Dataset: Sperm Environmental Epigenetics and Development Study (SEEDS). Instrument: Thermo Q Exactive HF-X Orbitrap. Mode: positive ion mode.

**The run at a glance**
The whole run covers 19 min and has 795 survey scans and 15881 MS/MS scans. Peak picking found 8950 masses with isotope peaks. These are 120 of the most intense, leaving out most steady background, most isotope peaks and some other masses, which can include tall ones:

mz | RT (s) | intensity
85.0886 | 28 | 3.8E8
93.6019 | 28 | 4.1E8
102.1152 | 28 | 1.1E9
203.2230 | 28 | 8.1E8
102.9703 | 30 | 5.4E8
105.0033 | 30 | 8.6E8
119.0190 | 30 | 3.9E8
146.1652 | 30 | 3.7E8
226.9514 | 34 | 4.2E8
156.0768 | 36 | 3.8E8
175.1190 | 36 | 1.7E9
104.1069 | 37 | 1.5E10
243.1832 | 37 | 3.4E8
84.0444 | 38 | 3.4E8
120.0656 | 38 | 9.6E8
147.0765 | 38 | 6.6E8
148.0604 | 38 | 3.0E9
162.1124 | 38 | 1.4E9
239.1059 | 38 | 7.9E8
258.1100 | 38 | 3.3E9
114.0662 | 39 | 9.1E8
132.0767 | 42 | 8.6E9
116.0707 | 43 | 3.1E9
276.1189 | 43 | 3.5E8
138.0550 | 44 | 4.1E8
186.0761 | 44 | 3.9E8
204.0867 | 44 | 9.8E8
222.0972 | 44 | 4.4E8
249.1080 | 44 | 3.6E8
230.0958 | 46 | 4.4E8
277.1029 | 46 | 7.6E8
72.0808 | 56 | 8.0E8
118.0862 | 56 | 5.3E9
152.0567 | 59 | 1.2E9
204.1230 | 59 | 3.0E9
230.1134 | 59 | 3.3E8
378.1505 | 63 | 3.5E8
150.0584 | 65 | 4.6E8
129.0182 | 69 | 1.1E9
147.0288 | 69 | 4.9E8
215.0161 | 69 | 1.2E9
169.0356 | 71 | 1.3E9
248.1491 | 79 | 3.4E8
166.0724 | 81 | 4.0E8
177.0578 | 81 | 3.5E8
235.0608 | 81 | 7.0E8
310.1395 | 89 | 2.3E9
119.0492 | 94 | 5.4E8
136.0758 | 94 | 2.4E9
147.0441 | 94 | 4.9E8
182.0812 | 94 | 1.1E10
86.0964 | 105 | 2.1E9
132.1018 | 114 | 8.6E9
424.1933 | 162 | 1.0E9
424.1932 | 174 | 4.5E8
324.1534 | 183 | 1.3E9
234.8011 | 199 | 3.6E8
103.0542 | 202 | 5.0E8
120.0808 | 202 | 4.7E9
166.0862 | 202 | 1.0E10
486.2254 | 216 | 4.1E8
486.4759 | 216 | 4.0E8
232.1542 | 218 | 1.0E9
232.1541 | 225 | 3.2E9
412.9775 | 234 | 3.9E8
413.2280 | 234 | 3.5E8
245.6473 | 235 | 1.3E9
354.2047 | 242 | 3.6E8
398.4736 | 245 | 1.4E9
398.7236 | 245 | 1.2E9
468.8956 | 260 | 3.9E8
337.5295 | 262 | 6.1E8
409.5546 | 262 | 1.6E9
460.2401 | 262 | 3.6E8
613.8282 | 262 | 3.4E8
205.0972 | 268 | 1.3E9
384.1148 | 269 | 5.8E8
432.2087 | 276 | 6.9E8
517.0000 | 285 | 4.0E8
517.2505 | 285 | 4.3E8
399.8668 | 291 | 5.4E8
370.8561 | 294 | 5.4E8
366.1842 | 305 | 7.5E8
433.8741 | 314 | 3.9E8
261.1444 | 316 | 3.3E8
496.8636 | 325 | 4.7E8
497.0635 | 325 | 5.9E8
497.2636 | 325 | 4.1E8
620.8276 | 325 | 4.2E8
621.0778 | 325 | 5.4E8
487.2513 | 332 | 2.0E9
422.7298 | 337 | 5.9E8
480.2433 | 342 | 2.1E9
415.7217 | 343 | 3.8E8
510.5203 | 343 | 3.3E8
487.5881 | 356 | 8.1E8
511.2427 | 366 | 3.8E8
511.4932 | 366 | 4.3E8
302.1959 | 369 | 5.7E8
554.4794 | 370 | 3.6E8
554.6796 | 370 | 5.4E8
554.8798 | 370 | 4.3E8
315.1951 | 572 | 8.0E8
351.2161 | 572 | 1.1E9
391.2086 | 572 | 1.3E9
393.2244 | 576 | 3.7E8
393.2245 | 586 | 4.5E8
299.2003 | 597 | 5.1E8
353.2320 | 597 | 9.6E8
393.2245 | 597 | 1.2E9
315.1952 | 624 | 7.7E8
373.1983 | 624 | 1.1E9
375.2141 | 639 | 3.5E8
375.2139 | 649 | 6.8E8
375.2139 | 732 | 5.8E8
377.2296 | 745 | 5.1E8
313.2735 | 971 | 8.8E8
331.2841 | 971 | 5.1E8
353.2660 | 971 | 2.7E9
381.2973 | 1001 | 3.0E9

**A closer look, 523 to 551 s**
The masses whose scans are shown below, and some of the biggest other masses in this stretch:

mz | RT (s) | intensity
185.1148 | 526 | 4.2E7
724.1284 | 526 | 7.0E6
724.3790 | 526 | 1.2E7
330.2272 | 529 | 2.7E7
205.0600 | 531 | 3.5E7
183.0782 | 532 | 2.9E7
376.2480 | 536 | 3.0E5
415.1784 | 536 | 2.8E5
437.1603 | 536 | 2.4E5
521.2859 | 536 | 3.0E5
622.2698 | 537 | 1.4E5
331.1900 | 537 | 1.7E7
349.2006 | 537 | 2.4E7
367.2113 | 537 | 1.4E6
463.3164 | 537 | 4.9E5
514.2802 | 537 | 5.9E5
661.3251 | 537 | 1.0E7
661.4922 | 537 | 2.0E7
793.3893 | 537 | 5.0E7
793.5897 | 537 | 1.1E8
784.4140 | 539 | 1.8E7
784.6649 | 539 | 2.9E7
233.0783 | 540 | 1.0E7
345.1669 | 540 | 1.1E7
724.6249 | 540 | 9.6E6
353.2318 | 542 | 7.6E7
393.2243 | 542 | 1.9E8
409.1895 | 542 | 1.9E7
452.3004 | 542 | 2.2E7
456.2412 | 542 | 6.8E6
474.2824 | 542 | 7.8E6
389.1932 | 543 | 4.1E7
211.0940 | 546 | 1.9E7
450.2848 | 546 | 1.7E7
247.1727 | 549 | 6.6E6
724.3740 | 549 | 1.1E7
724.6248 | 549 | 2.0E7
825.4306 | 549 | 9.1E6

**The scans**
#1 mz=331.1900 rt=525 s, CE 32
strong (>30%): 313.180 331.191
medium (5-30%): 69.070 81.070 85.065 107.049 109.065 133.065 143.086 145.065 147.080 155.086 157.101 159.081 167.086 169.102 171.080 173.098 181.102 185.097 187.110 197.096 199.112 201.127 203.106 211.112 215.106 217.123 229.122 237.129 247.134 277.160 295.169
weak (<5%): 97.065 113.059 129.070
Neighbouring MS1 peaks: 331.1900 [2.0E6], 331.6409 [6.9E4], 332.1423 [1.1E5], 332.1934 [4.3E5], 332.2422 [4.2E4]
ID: The ion is C20H27O4+.
Annotated peaks:
69.070 = C5H9+
81.070 = C6H9+
85.065 = C5H9O+
97.065 = C6H9O+
107.049 = C7H7O+
109.065 = C7H9O+
113.059 = C6H9O2+
129.070 = C10H9+
133.065 = C9H9O+
143.086 = C11H11+
145.065 = C10H9O+
147.080 = C10H11O+
155.086 = C12H11+
157.101 = C12H13+
159.081 = C11H11O+
167.086 = C13H11+
169.102 = C13H13+
171.080 = C12H11O+
181.102 = C14H13+
185.097 = C13H13O+
197.096 = C14H13O+
199.112 = C14H15O+
201.127 = C14H17O+
203.106 = C13H15O2+
211.112 = C15H15O+
215.106 = C14H15O2+
217.123 = C14H17O2+
229.122 = C15H17O2+
247.134 = C15H19O3+ loss of C5H8O
277.160 = C20H21O+ loss of 3 H2O
295.169 = C20H23O2+ loss of 2 H2O
313.180 = C20H25O3+ loss of H2O
331.191 = precursor

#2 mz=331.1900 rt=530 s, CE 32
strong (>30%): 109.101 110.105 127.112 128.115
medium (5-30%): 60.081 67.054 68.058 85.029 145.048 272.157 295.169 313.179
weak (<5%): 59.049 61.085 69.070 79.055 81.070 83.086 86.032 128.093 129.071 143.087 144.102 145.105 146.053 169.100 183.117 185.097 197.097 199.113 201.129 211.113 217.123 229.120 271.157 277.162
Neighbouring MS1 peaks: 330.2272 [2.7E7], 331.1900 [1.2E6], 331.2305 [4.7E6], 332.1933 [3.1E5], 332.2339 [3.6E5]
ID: The ion is C20H27O4+.
Annotated peaks:
67.054 = C5H7+
85.029 = C4H5O2+
109.101 = C8H13+
127.112 = C8H15O+
295.169 = C20H23O2+ loss of 2 H2O
313.179 = C20H25O3+ loss of H2O

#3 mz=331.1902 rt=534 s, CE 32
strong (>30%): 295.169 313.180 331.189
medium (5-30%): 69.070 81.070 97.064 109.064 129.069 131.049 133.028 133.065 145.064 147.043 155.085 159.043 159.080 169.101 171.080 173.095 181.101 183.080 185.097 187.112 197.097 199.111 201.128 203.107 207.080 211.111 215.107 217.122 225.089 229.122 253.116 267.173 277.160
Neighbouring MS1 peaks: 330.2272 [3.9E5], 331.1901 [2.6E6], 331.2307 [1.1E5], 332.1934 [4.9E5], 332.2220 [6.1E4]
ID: The ion is C20H27O4+.
Annotated peaks:
69.070 = C5H9+
81.070 = C6H9+
97.064 = C6H9O+
109.064 = C7H9O+
129.069 = C10H9+
131.049 = C9H7O+
133.028 = C8H5O2+
133.065 = C9H9O+
145.064 = C10H9O+
147.043 = C9H7O2+
155.085 = C12H11+
159.043 = C10H7O2+
159.080 = C11H11O+
169.101 = C13H13+
171.080 = C12H11O+
173.095 = C12H13O+
181.101 = C14H13+
183.080 = C13H11O+
185.097 = C13H13O+
187.112 = C13H15O+
197.097 = C14H13O+
199.111 = C14H15O+
201.128 = C14H17O+
203.107 = C13H15O2+
211.111 = C15H15O+
215.107 = C14H15O2+
217.122 = C14H17O2+
229.122 = C15H17O2+
295.169 = C20H23O2+ loss of 2 H2O
313.180 = C20H25O3+ loss of H2O
331.189 = precursor

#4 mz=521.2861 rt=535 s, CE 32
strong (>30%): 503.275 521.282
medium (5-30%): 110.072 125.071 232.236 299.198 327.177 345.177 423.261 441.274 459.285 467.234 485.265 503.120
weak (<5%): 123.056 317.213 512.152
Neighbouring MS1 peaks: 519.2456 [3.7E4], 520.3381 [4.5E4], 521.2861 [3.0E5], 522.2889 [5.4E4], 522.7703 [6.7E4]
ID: Precursor loses H2O to 503.275, 2 H2O to 485.265. Low-mass fragments fit 125.071 C6H9N2O+. No confident formula. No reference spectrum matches.

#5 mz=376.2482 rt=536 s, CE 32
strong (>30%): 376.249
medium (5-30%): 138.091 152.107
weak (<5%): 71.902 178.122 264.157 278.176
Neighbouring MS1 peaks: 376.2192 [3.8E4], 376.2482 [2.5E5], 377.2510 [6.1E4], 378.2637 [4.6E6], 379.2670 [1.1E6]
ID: Ion C22H34NO4+, likely [M+H]+ of C22H33NO4; structure open.
Annotated peaks:
138.091 = C8H12NO+
152.107 = C9H14NO+
178.122 = C11H16NO+
278.176 = C16H24NO3+ loss of C6H10O
376.249 = precursor

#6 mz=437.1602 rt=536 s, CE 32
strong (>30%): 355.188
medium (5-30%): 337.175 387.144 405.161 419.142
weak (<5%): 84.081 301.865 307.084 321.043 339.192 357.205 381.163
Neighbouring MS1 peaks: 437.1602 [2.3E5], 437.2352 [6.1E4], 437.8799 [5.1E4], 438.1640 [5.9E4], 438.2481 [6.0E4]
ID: Ion C20H30NaO7S+, likely [M+Na]+ of C20H30O7S; structure open.
Annotated peaks:
355.188 = C20H28NaO4+ loss of H2O3S
387.144 = C16H28NaO7S+ loss of C4H2

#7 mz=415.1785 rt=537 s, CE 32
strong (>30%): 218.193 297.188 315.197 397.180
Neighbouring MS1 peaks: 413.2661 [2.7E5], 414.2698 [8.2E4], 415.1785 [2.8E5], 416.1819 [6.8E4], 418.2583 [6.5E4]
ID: Comes out with scan 6, and the two masses fit one molecule, C20H30O7S, as [M+Na]+ there and [M+H]+ here. So this ion is probably C20H31O7S+.

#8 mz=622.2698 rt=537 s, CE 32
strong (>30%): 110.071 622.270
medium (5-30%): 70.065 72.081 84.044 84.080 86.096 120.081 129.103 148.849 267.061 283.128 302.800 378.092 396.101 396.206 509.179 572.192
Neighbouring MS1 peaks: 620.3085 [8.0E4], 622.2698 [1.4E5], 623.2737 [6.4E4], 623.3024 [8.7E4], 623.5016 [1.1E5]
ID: Ion C26H41N5NaO11+, likely [M+Na]+ of C26H41N5O11; structure open. This scan alone may not settle the call.
Annotated peaks:
70.065 = C4H8N+
72.081 = C4H10N+
84.044 = C4H6NO+
84.080 = C5H10N+
86.096 = C5H12N+
110.071 = C5H8N3+
120.081 = C8H10N+
129.103 = C6H13N2O+
267.061 = C11H11N2O6+
283.128 = C11H17N5O4+•
378.092 = C14H17N3NaO8+
622.270 = precursor

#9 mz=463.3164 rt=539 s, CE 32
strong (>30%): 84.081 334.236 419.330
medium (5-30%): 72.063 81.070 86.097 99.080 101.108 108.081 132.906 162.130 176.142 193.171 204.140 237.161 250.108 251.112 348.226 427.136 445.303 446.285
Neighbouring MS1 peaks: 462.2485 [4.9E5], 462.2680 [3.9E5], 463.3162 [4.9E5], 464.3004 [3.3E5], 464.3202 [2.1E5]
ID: Low-mass fragments fit 108.081 C7H10N+, 101.108 C5H13N2+, 86.097 C5H12N+, 84.081 C5H10N+, 81.070 C6H9+. Commonly read as 86.097 (leucine or isoleucine immonium), 84.081 (lysine or pipecolate immonium), though other structures fit. No confident formula. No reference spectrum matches.

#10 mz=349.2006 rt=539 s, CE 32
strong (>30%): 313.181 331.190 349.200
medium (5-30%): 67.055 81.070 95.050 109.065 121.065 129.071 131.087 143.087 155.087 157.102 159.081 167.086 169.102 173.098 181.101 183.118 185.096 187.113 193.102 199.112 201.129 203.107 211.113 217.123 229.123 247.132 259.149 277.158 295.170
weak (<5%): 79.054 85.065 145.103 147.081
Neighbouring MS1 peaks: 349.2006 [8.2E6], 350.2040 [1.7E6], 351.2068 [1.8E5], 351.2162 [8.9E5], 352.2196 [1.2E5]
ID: Ion C20H29O5+, likely [M+H]+ of C20H28O5; structure open.
Annotated peaks:
67.055 = C5H7+
79.054 = C6H7+
81.070 = C6H9+
85.065 = C5H9O+
109.065 = C7H9O+
121.065 = C8H9O+
129.071 = C10H9+
143.087 = C11H11+
147.081 = C10H11O+
159.081 = C11H11O+
167.086 = C13H11+
169.102 = C13H13+
181.101 = C14H13+
183.118 = C14H15+
185.096 = C13H13O+
199.112 = C14H15O+
203.107 = C13H15O2+
217.123 = C14H17O2+
229.123 = C15H17O2+
247.132 = C15H19O3+
259.149 = C20H19+
277.158 = C20H21O+
295.170 = C20H23O2+ loss of 3 H2O
331.190 = C20H27O4+ loss of H2O
349.200 = precursor

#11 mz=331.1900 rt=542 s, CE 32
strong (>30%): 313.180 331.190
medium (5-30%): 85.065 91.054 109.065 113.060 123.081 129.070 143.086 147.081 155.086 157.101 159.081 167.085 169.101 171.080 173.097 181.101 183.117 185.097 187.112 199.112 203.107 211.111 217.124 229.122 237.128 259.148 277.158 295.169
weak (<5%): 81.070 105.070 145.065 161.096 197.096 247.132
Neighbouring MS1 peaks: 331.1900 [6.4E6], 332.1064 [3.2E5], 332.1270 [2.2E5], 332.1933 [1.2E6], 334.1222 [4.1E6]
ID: Comes out with scan 10, and the two masses fit one molecule, C20H28O5, as [M+H]+ there and [M+H-H2O]+ here. So this ion is probably C20H27O4+.
Annotated peaks:
81.070 = C6H9+
85.065 = C5H9O+
91.054 = C7H7+
105.070 = C8H9+
109.065 = C7H9O+
113.060 = C6H9O2+
123.081 = C8H11O+
129.070 = C10H9+
143.086 = C11H11+
145.065 = C10H9O+
147.081 = C10H11O+
155.086 = C12H11+
157.101 = C12H13+
159.081 = C11H11O+
161.096 = C11H13O+
167.085 = C13H11+
169.101 = C13H13+
171.080 = C12H11O+
173.097 = C12H13O+
181.101 = C14H13+
183.117 = C14H15+
185.097 = C13H13O+
187.112 = C13H15O+
197.096 = C14H13O+
199.112 = C14H15O+
203.107 = C13H15O2+
211.111 = C15H15O+
229.122 = C15H17O2+
237.128 = C17H17O+
247.132 = C15H19O3+ loss of C5H8O
259.148 = C20H19+
277.158 = C20H21O+ loss of 3 H2O
295.169 = C20H23O2+ loss of 2 H2O
313.180 = C20H25O3+ loss of H2O
331.190 = precursor

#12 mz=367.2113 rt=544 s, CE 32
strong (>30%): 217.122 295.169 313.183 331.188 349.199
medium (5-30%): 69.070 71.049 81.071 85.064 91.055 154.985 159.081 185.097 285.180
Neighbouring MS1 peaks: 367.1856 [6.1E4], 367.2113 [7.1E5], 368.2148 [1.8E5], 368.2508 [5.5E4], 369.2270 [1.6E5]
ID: The ion is C20H31O6+.

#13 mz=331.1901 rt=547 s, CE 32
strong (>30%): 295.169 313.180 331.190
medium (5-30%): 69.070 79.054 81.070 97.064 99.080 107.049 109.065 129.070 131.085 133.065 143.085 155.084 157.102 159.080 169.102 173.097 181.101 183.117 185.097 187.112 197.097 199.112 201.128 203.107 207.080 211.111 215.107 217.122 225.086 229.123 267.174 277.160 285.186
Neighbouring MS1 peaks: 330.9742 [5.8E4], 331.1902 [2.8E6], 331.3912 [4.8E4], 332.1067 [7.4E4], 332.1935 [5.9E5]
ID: Elutes with scan 10, and together they fit one molecule, C20H28O5, as [M+H]+ there and [M+H-H2O]+ here. The ion is then C20H27O4+.
Annotated peaks:
69.070 = C5H9+
79.054 = C6H7+
81.070 = C6H9+
97.064 = C6H9O+
99.080 = C6H11O+
107.049 = C7H7O+
109.065 = C7H9O+
129.070 = C10H9+
131.085 = C10H11+
133.065 = C9H9O+
143.085 = C11H11+
157.102 = C12H13+
159.080 = C11H11O+
169.102 = C13H13+
173.097 = C12H13O+
181.101 = C14H13+
183.117 = C14H15+
185.097 = C13H13O+
187.112 = C13H15O+
199.112 = C14H15O+
201.128 = C14H17O+
203.107 = C13H15O2+
211.111 = C15H15O+
215.107 = C14H15O2+
217.122 = C14H17O2+
229.123 = C15H17O2+
267.174 = C19H23O+ loss of CH2O2 + H2O
285.186 = C19H25O2+ loss of CH2O2
295.169 = C20H23O2+ loss of 2 H2O
313.180 = C20H25O3+ loss of H2O
331.190 = precursor

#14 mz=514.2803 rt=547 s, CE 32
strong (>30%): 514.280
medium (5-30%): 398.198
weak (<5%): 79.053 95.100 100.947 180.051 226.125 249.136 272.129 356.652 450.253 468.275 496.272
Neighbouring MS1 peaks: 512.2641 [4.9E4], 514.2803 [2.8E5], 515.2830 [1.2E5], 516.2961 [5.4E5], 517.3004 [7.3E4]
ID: Ion formula probably C29H40NO7+.

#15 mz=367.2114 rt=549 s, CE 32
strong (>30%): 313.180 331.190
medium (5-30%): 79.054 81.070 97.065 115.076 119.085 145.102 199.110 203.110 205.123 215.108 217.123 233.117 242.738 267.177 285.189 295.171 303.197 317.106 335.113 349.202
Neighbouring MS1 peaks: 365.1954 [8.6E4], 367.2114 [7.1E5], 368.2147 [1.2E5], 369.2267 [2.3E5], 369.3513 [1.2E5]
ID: Ion C20H31O6+, likely [M+H]+ of C20H30O6; structure open.
Annotated peaks:
79.054 = C6H7+
81.070 = C6H9+
97.065 = C6H9O+
115.076 = C6H11O2+
119.085 = C9H11+
145.102 = C11H13+
205.123 = C13H17O2+
217.123 = C14H17O2+
233.117 = C14H17O3+
295.171 = C20H23O2+
303.197 = C19H27O3+ loss of CH2O2 + H2O
313.180 = C20H25O3+ loss of 3 H2O
331.190 = C20H27O4+ loss of 2 H2O
349.202 = C20H29O5+ loss of H2O

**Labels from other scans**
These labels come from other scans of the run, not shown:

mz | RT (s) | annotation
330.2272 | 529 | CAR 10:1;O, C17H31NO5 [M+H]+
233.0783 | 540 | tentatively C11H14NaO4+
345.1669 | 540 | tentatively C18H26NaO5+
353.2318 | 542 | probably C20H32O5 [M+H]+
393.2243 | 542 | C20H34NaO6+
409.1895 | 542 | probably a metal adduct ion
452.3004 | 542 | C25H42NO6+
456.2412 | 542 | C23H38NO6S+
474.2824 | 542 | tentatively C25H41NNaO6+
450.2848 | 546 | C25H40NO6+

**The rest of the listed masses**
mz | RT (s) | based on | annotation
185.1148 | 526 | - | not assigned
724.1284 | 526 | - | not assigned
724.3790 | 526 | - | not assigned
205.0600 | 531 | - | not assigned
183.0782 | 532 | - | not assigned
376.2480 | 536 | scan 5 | probably C22H33NO4 [M+H]+
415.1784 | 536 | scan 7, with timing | probably [M+H]+ of the molecule that gives 437.1603 (C20H30O7S)
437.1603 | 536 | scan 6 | probably C20H30O7S [M+Na]+
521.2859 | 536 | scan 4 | not assigned
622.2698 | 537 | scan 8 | probably C26H41N5O11 [M+Na]+
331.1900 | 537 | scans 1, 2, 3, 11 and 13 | C20H27O4+
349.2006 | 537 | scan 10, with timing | probably [M+H-H2O]+ of the molecule that gives 367.2113 (C20H30O6)
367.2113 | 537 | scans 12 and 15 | probably C20H30O6 [M+H]+
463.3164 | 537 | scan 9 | not assigned
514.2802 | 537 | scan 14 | tentatively C29H40NO7+
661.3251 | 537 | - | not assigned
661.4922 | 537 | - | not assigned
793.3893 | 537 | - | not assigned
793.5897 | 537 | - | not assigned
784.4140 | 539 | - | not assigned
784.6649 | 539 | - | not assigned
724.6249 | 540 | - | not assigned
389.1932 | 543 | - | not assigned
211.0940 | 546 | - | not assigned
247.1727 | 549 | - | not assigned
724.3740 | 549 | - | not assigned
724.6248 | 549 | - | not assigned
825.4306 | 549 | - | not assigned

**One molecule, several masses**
- At 536 s, 2 masses probably come from one molecule, C20H30O7S: 437.1603 [M+Na]+ and 415.1784 [M+H]+.
- At 537 s, 2 masses probably come from one molecule, C20H30O6: 367.2113 [M+H]+ and 349.2006 [M+H-H2O]+.